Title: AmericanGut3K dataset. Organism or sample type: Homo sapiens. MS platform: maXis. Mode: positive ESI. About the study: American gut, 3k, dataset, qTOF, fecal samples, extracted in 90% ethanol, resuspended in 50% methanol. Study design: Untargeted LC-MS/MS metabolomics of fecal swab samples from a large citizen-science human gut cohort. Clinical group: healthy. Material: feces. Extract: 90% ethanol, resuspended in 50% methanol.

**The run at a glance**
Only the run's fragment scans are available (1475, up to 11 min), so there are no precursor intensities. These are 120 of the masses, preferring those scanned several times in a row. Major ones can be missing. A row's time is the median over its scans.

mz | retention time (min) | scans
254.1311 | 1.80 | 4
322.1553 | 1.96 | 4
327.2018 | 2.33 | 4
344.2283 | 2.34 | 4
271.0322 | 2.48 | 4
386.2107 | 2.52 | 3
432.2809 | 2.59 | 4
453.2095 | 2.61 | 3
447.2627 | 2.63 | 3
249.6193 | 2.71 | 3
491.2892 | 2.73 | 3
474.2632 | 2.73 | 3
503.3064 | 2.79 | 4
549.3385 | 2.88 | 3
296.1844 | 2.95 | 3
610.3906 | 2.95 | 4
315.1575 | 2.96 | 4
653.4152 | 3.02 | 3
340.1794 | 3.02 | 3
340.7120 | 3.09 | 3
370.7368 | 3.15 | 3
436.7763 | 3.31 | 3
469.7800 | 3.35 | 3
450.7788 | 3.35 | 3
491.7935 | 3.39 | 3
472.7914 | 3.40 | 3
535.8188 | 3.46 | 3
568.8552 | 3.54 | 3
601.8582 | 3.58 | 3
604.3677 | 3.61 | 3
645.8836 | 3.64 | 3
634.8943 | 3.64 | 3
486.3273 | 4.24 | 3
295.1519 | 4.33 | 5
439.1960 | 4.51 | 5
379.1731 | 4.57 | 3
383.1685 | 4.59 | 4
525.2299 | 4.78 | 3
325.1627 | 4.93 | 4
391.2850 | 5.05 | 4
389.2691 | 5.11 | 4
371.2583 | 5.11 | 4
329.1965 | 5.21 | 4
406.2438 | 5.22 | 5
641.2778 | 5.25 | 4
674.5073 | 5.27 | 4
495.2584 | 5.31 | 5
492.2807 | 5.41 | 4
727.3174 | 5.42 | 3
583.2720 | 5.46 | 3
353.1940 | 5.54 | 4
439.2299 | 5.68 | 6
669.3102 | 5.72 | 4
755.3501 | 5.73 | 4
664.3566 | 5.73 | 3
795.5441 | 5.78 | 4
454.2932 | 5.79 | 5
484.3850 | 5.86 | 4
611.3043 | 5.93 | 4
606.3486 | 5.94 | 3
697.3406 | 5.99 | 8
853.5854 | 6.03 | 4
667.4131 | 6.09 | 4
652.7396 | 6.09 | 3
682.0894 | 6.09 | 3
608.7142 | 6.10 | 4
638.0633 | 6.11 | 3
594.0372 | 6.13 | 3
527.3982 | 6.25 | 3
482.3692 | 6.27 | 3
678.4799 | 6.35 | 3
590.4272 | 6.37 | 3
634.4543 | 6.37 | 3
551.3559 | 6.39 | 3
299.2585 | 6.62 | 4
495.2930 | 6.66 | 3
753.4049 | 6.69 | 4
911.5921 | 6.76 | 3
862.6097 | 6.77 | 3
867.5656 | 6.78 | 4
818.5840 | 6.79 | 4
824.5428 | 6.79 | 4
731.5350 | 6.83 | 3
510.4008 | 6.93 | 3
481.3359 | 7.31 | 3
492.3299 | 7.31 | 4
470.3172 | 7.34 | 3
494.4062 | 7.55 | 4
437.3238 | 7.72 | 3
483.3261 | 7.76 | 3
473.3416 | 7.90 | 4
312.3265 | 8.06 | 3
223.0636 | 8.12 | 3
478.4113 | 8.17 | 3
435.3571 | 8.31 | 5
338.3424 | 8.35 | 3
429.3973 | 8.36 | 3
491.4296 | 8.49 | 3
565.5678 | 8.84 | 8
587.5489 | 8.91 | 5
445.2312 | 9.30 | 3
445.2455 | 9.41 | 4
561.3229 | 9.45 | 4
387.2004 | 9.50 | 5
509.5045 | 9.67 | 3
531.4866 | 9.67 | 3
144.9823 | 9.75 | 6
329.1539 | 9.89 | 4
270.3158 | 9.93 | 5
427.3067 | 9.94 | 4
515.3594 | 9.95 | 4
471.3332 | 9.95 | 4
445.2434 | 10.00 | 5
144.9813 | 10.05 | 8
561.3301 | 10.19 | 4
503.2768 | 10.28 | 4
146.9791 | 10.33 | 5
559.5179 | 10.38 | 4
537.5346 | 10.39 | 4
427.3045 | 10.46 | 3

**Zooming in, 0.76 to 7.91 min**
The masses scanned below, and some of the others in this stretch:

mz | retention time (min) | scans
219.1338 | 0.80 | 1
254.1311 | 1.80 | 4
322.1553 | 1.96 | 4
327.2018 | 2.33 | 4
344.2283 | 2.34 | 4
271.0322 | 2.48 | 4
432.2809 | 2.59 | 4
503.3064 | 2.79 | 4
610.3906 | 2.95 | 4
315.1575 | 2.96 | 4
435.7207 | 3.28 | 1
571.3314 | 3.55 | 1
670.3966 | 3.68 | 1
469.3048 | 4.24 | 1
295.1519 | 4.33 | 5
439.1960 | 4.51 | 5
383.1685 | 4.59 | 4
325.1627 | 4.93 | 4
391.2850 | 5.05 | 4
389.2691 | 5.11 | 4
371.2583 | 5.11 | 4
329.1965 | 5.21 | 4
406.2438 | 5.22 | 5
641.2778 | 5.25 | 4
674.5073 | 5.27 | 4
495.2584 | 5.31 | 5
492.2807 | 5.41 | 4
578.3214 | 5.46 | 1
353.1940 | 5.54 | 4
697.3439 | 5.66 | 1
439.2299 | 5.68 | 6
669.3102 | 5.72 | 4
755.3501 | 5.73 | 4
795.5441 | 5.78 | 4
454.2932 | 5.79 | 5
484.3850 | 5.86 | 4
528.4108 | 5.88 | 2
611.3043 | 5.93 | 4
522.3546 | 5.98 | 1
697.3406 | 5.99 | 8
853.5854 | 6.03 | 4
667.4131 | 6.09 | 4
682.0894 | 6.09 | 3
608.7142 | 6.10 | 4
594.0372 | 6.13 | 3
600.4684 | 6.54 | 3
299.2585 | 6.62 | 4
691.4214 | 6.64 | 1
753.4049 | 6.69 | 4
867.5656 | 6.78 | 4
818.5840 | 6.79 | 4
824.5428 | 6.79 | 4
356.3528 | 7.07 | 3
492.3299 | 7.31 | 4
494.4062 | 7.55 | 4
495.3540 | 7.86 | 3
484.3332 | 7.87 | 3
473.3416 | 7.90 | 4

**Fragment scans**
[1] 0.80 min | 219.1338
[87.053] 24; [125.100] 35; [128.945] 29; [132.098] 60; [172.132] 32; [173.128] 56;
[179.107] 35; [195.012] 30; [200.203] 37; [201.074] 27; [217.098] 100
Likely formula C9H18N2O4 ([M+H]+, ion C9H19N2O4+).

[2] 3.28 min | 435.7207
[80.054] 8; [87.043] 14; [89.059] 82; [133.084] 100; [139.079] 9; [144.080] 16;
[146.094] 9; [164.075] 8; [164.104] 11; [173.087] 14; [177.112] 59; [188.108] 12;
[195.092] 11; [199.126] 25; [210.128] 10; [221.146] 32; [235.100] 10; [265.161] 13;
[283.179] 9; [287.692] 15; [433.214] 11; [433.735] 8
Small ions: 144.080 C10H10N+, 89.059 C4H9O2+. Possible markers: 89.059 (polyethylene glycol unit).

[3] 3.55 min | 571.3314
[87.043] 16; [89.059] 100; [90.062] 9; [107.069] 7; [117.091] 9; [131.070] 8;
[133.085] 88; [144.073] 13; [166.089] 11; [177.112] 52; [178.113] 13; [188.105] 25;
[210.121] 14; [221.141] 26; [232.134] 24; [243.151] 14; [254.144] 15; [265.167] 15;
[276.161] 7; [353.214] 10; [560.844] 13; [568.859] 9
Tentative composition C26H51O13+. The call may need more than this one scan. Confidence 0.52.
Peaks:
87.043 = C4H7O2+
89.059 = C4H9O2+
107.069 = C4H11O3+
117.091 = C6H13O2+
131.070 = C6H11O3+
177.112 = C8H17O4+
353.214 = C16H33O8+

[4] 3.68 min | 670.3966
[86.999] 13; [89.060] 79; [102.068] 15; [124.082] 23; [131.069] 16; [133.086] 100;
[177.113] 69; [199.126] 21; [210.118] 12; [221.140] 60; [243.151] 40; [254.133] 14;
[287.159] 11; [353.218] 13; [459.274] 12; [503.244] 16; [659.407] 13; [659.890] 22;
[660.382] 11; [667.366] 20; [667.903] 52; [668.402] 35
Tentative composition C31H60NO14+. This scan alone may not settle the call.

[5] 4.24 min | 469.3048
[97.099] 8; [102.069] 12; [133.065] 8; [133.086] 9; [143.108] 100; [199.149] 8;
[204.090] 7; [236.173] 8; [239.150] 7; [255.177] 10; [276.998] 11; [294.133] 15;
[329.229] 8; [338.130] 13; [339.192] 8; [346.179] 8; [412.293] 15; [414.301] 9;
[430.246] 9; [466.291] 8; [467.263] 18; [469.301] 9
No confident match or formula.

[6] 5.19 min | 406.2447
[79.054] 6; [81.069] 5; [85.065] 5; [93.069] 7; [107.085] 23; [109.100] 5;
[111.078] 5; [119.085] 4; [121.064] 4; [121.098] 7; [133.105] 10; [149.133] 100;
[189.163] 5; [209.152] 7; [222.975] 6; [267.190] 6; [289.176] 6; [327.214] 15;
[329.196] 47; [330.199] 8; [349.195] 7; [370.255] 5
Likely formula C19H32O8 ([M+NH4]+, ion C19H36NO8+). Confidence 0.94. Class: Carboxylic acids and derivatives.
Peaks:
79.054 = C6H7+
81.069 = C6H9+
85.065 = C5H9O+
107.085 = C8H11+
119.085 = C9H11+
121.064 = C8H9O+
149.133 = C11H17+
189.163 = C14H21+
327.214 = C18H31O5+ (CH5NO3 lost)
329.196 = C17H29O6+ (C2H7NO2 lost)

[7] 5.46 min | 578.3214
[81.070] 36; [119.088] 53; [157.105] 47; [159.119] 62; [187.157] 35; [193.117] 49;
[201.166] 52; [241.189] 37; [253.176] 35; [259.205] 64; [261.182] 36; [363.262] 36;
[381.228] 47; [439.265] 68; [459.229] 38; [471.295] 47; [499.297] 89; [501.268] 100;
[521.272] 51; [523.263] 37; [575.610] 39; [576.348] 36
Small ions: 81.070 C6H9+.

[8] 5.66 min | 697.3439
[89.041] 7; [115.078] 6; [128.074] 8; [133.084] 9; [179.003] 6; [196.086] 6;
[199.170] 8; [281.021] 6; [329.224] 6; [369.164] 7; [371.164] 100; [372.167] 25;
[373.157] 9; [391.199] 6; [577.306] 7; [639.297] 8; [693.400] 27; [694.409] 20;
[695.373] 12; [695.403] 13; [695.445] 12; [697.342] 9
Level 4: C38H45FN8O2S | [M+H]+.
Peaks:
89.041 = C4H9S+
199.170 = C12H23O2+
639.297 = C35H40FN8OS+ (C3H6O lost)
697.342 = C38H46FN8O2S+ precursor

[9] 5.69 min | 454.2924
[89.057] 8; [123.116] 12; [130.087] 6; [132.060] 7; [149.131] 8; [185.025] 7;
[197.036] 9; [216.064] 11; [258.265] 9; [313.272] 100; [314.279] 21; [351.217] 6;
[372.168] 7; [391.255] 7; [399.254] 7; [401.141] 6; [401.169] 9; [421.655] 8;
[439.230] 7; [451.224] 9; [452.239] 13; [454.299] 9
Lipid: LPE 16:0 (C21H44NO7P, [M+H]+). The spectrum gives chain length, not branching or attachment site.
Peaks:
123.116 = C9H15+
149.131 = C11H17+
197.036 = C9H10O3P+
313.272 = C19H37O3+

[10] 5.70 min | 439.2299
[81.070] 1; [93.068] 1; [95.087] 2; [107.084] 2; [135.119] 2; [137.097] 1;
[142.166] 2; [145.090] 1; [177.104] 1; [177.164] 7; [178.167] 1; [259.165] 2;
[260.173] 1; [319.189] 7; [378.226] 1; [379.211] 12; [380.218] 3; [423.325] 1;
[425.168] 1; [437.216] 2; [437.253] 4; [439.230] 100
Likely formula C21H36O8 ([M+Na]+, ion C21H36NaO8+). Confidence 0.94. Class: Carboxylic acids and derivatives.
Peaks:
81.070 = C6H9+
107.084 = C8H11+
137.097 = C9H13O+
177.164 = C13H21+
259.165 = C15H24NaO2+
439.230 = C21H36NaO8+ precursor

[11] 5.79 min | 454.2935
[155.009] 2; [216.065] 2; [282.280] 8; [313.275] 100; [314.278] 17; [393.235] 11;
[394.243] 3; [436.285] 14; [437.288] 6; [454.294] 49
Level 3: LPE 16:0 | C21H44NO7P | [M+H]+.
Peaks:
282.280 = C18H36NO+
313.275 = C19H37O3+
454.294 = C21H45NO7P+ precursor

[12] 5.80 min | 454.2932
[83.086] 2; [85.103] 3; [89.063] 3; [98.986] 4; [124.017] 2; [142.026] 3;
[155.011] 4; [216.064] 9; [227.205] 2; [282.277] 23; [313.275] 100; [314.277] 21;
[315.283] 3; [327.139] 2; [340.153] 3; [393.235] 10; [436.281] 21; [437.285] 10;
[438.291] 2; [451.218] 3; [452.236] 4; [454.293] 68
[M+H]+ of LPE 16:0, C21H44NO7P (rule-based lipid annotation).
Peaks:
282.277 = C18H36NO+
313.275 = C19H37O3+
436.281 = C21H43NO6P+ (H2O lost)
454.293 = C21H45NO7P+ precursor

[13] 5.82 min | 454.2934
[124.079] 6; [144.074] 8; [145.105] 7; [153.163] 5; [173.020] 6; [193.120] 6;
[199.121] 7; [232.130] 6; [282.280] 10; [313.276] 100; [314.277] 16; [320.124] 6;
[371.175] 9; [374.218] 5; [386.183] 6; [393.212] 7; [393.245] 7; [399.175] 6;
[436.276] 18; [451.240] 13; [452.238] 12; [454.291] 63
lysophosphatidylethanolamine; LPE 16:0; C21H44NO7P; [M+H]+.
Peaks:
153.163 = C11H21+
173.020 = C3H10O6P+
282.280 = C18H36NO+
454.291 = C21H45NO7P+ precursor

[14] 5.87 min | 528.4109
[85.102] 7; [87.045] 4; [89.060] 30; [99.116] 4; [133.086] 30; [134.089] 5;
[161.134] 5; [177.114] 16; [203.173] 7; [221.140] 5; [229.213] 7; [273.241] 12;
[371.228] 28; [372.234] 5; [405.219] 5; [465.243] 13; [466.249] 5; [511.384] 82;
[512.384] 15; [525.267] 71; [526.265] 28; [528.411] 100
The ion is C26H58NO9+. Confidence 1.00. Class: Organooxygen compounds.
Peaks:
85.102 = C6H13+
87.045 = C4H7O2+
89.060 = C4H9O2+
99.116 = C7H15+
177.114 = C11H15NO+•
273.241 = C16H33O3+
371.228 = C16H35O9+
511.384 = C26H55O9+ (NH3 lost)
528.411 = C26H58NO9+ precursor

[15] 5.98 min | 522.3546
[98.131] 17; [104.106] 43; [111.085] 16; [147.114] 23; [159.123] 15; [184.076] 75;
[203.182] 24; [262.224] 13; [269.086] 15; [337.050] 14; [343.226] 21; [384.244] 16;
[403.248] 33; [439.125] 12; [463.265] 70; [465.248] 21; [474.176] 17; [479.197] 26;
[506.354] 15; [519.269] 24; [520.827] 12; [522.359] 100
Small ions: 159.123 C6H15N4O+, 104.106 C5H14NO+. Possible markers: 104.106 (choline).

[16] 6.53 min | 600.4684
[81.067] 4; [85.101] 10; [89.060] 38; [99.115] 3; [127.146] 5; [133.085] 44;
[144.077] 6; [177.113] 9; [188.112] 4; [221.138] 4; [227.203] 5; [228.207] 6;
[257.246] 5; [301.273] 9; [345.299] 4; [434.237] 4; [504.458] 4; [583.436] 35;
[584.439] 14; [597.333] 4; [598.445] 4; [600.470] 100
The ion is C30H66NO10+. Confidence 1.00.
Peaks:
85.101 = C6H13+
89.060 = C4H9O2+
177.113 = C8H17O4+
221.138 = C10H21O5+
257.246 = C16H33O2+
301.273 = C18H37O3+
504.458 = C29H62NO5+ (CH4O5 lost)
600.470 = C30H66NO10+ precursor

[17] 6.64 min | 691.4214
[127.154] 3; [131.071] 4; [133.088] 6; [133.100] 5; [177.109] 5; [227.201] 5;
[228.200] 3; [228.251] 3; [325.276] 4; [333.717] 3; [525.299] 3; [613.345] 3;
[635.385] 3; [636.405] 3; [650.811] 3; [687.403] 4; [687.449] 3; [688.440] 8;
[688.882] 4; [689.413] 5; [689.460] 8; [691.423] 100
Tentative composition C33H64NaO13+. This ion alone may not settle the call.

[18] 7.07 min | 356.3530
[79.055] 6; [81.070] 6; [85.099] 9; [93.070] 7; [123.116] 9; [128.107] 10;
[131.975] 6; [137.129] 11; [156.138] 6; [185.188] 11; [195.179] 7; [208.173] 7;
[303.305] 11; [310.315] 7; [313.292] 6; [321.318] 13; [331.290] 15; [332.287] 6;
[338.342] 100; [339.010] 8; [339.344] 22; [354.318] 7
The ion is C22H46NO2+. Confidence 0.95.
Peaks:
81.070 = C6H9+
93.070 = C7H9+
123.116 = C9H15+
128.107 = C7H14NO+
156.138 = C9H18NO+
303.305 = C22H39+ (2 H2O + NH3 lost)
338.342 = C22H44NO+ (H2O lost)

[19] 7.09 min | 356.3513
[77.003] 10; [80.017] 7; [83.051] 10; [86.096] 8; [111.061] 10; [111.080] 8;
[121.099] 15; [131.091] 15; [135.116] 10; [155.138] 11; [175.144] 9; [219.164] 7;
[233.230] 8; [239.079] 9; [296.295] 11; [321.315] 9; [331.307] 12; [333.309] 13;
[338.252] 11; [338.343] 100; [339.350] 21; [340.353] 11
The ion is C22H46NO2+. Confidence 0.99.
Peaks:
86.096 = C5H12N+
111.080 = C7H11O+
135.116 = C10H15+
296.295 = C19H38NO+ (C3H8O lost)
321.315 = C22H41O+ (H2O + NH3 lost)
338.343 = C22H44NO+ (H2O lost)

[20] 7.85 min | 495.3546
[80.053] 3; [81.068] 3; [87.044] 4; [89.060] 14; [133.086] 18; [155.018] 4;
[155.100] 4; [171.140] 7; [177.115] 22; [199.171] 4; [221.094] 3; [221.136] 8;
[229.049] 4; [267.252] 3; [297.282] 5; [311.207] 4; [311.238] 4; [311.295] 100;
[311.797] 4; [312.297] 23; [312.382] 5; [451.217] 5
Tentative composition C24H52N2O6P+. This scan alone may not settle the call. Confidence 0.71.
Peaks:
87.044 = C4H7O2+
311.295 = C20H39O2+

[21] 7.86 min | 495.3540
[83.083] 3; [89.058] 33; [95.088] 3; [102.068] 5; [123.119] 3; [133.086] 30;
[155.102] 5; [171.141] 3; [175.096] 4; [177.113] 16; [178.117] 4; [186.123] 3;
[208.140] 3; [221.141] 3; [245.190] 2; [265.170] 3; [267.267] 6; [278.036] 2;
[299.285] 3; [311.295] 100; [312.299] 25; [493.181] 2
Tentative composition C24H52N2O6P+. This scan alone may not settle the call. Confidence 0.70.
Peaks:
267.267 = C18H35O+
311.295 = C20H39O2+

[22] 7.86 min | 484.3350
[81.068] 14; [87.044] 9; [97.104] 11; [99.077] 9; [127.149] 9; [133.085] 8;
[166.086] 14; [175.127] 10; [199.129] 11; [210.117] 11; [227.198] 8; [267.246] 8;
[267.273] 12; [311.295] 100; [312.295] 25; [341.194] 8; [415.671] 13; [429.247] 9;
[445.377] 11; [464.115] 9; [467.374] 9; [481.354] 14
Small ions: 87.044 C4H7O2+.

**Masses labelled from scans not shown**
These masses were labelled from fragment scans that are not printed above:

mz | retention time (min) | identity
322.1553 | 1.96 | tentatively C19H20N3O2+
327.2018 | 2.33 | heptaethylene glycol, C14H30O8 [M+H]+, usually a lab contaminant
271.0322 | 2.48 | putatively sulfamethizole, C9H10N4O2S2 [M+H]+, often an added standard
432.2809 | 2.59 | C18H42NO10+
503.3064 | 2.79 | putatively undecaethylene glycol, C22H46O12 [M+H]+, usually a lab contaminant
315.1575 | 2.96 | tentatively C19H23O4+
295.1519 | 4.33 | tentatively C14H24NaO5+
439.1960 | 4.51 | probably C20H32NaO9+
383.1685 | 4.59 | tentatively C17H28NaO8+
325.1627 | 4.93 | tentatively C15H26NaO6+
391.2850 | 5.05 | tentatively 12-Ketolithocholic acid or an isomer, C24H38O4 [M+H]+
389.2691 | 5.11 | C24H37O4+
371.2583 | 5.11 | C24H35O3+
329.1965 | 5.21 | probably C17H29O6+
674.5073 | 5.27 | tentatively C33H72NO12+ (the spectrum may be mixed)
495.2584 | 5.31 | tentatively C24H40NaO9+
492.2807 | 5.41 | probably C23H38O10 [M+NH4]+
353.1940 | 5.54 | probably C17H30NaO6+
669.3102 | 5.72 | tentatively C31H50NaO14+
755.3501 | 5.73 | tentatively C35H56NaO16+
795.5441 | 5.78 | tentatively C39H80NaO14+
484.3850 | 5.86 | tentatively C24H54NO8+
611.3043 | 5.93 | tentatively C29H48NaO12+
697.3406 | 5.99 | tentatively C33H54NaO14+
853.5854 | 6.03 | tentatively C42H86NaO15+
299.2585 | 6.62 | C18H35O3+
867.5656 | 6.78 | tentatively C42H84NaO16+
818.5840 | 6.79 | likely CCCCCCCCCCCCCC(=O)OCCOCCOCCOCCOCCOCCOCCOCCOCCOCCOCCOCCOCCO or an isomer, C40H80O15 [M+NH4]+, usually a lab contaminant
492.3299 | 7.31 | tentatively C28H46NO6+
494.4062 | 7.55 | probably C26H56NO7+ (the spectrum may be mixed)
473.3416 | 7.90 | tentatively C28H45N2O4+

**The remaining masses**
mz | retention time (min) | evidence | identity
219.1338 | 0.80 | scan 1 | probably C9H18N2O4 [M+H]+
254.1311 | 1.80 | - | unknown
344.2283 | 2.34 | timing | probably [M+NH4]+ of the molecule that gives 327.2018 (heptaethylene glycol), usually a lab contaminant
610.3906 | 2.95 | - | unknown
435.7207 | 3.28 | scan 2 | unknown
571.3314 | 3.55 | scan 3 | tentatively C26H51O13+, in a PEG-type series, so probably a contaminant
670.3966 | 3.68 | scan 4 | tentatively C31H60NO14+
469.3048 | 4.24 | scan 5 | unknown
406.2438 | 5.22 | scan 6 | probably C19H32O8 [M+NH4]+
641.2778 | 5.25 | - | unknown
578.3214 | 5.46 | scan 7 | unknown
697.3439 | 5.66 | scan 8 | probably C38H45FN8O2S [M+H]+
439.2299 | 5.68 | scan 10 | probably C21H36O8 [M+Na]+
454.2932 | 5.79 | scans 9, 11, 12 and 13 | LPE 16:0, C21H44NO7P [M+H]+
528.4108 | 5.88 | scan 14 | C26H58NO9+
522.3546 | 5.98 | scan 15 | unknown
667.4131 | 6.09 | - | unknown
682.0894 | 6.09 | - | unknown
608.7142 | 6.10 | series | probably an ethoxylated polymer, one of a series 44.026 Da apart in neutral mass
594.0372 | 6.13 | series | probably an ethoxylated polymer, one of a series 44.026 Da apart in neutral mass
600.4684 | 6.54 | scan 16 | C30H66NO10+, in a PEG-type series, so probably a contaminant
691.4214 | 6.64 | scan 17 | tentatively C33H64NaO13+
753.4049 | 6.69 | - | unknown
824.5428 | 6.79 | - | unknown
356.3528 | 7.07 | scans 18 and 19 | C22H46NO2+
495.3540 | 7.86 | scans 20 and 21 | tentatively C24H52N2O6P+
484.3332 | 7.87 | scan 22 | unknown

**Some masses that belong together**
- At 2.33 min, 2 masses probably come from one molecule, heptaethylene glycol (C14H30O8), usually a lab contaminant: 327.2018 [M+H]+ and 344.2283 [M+NH4]+.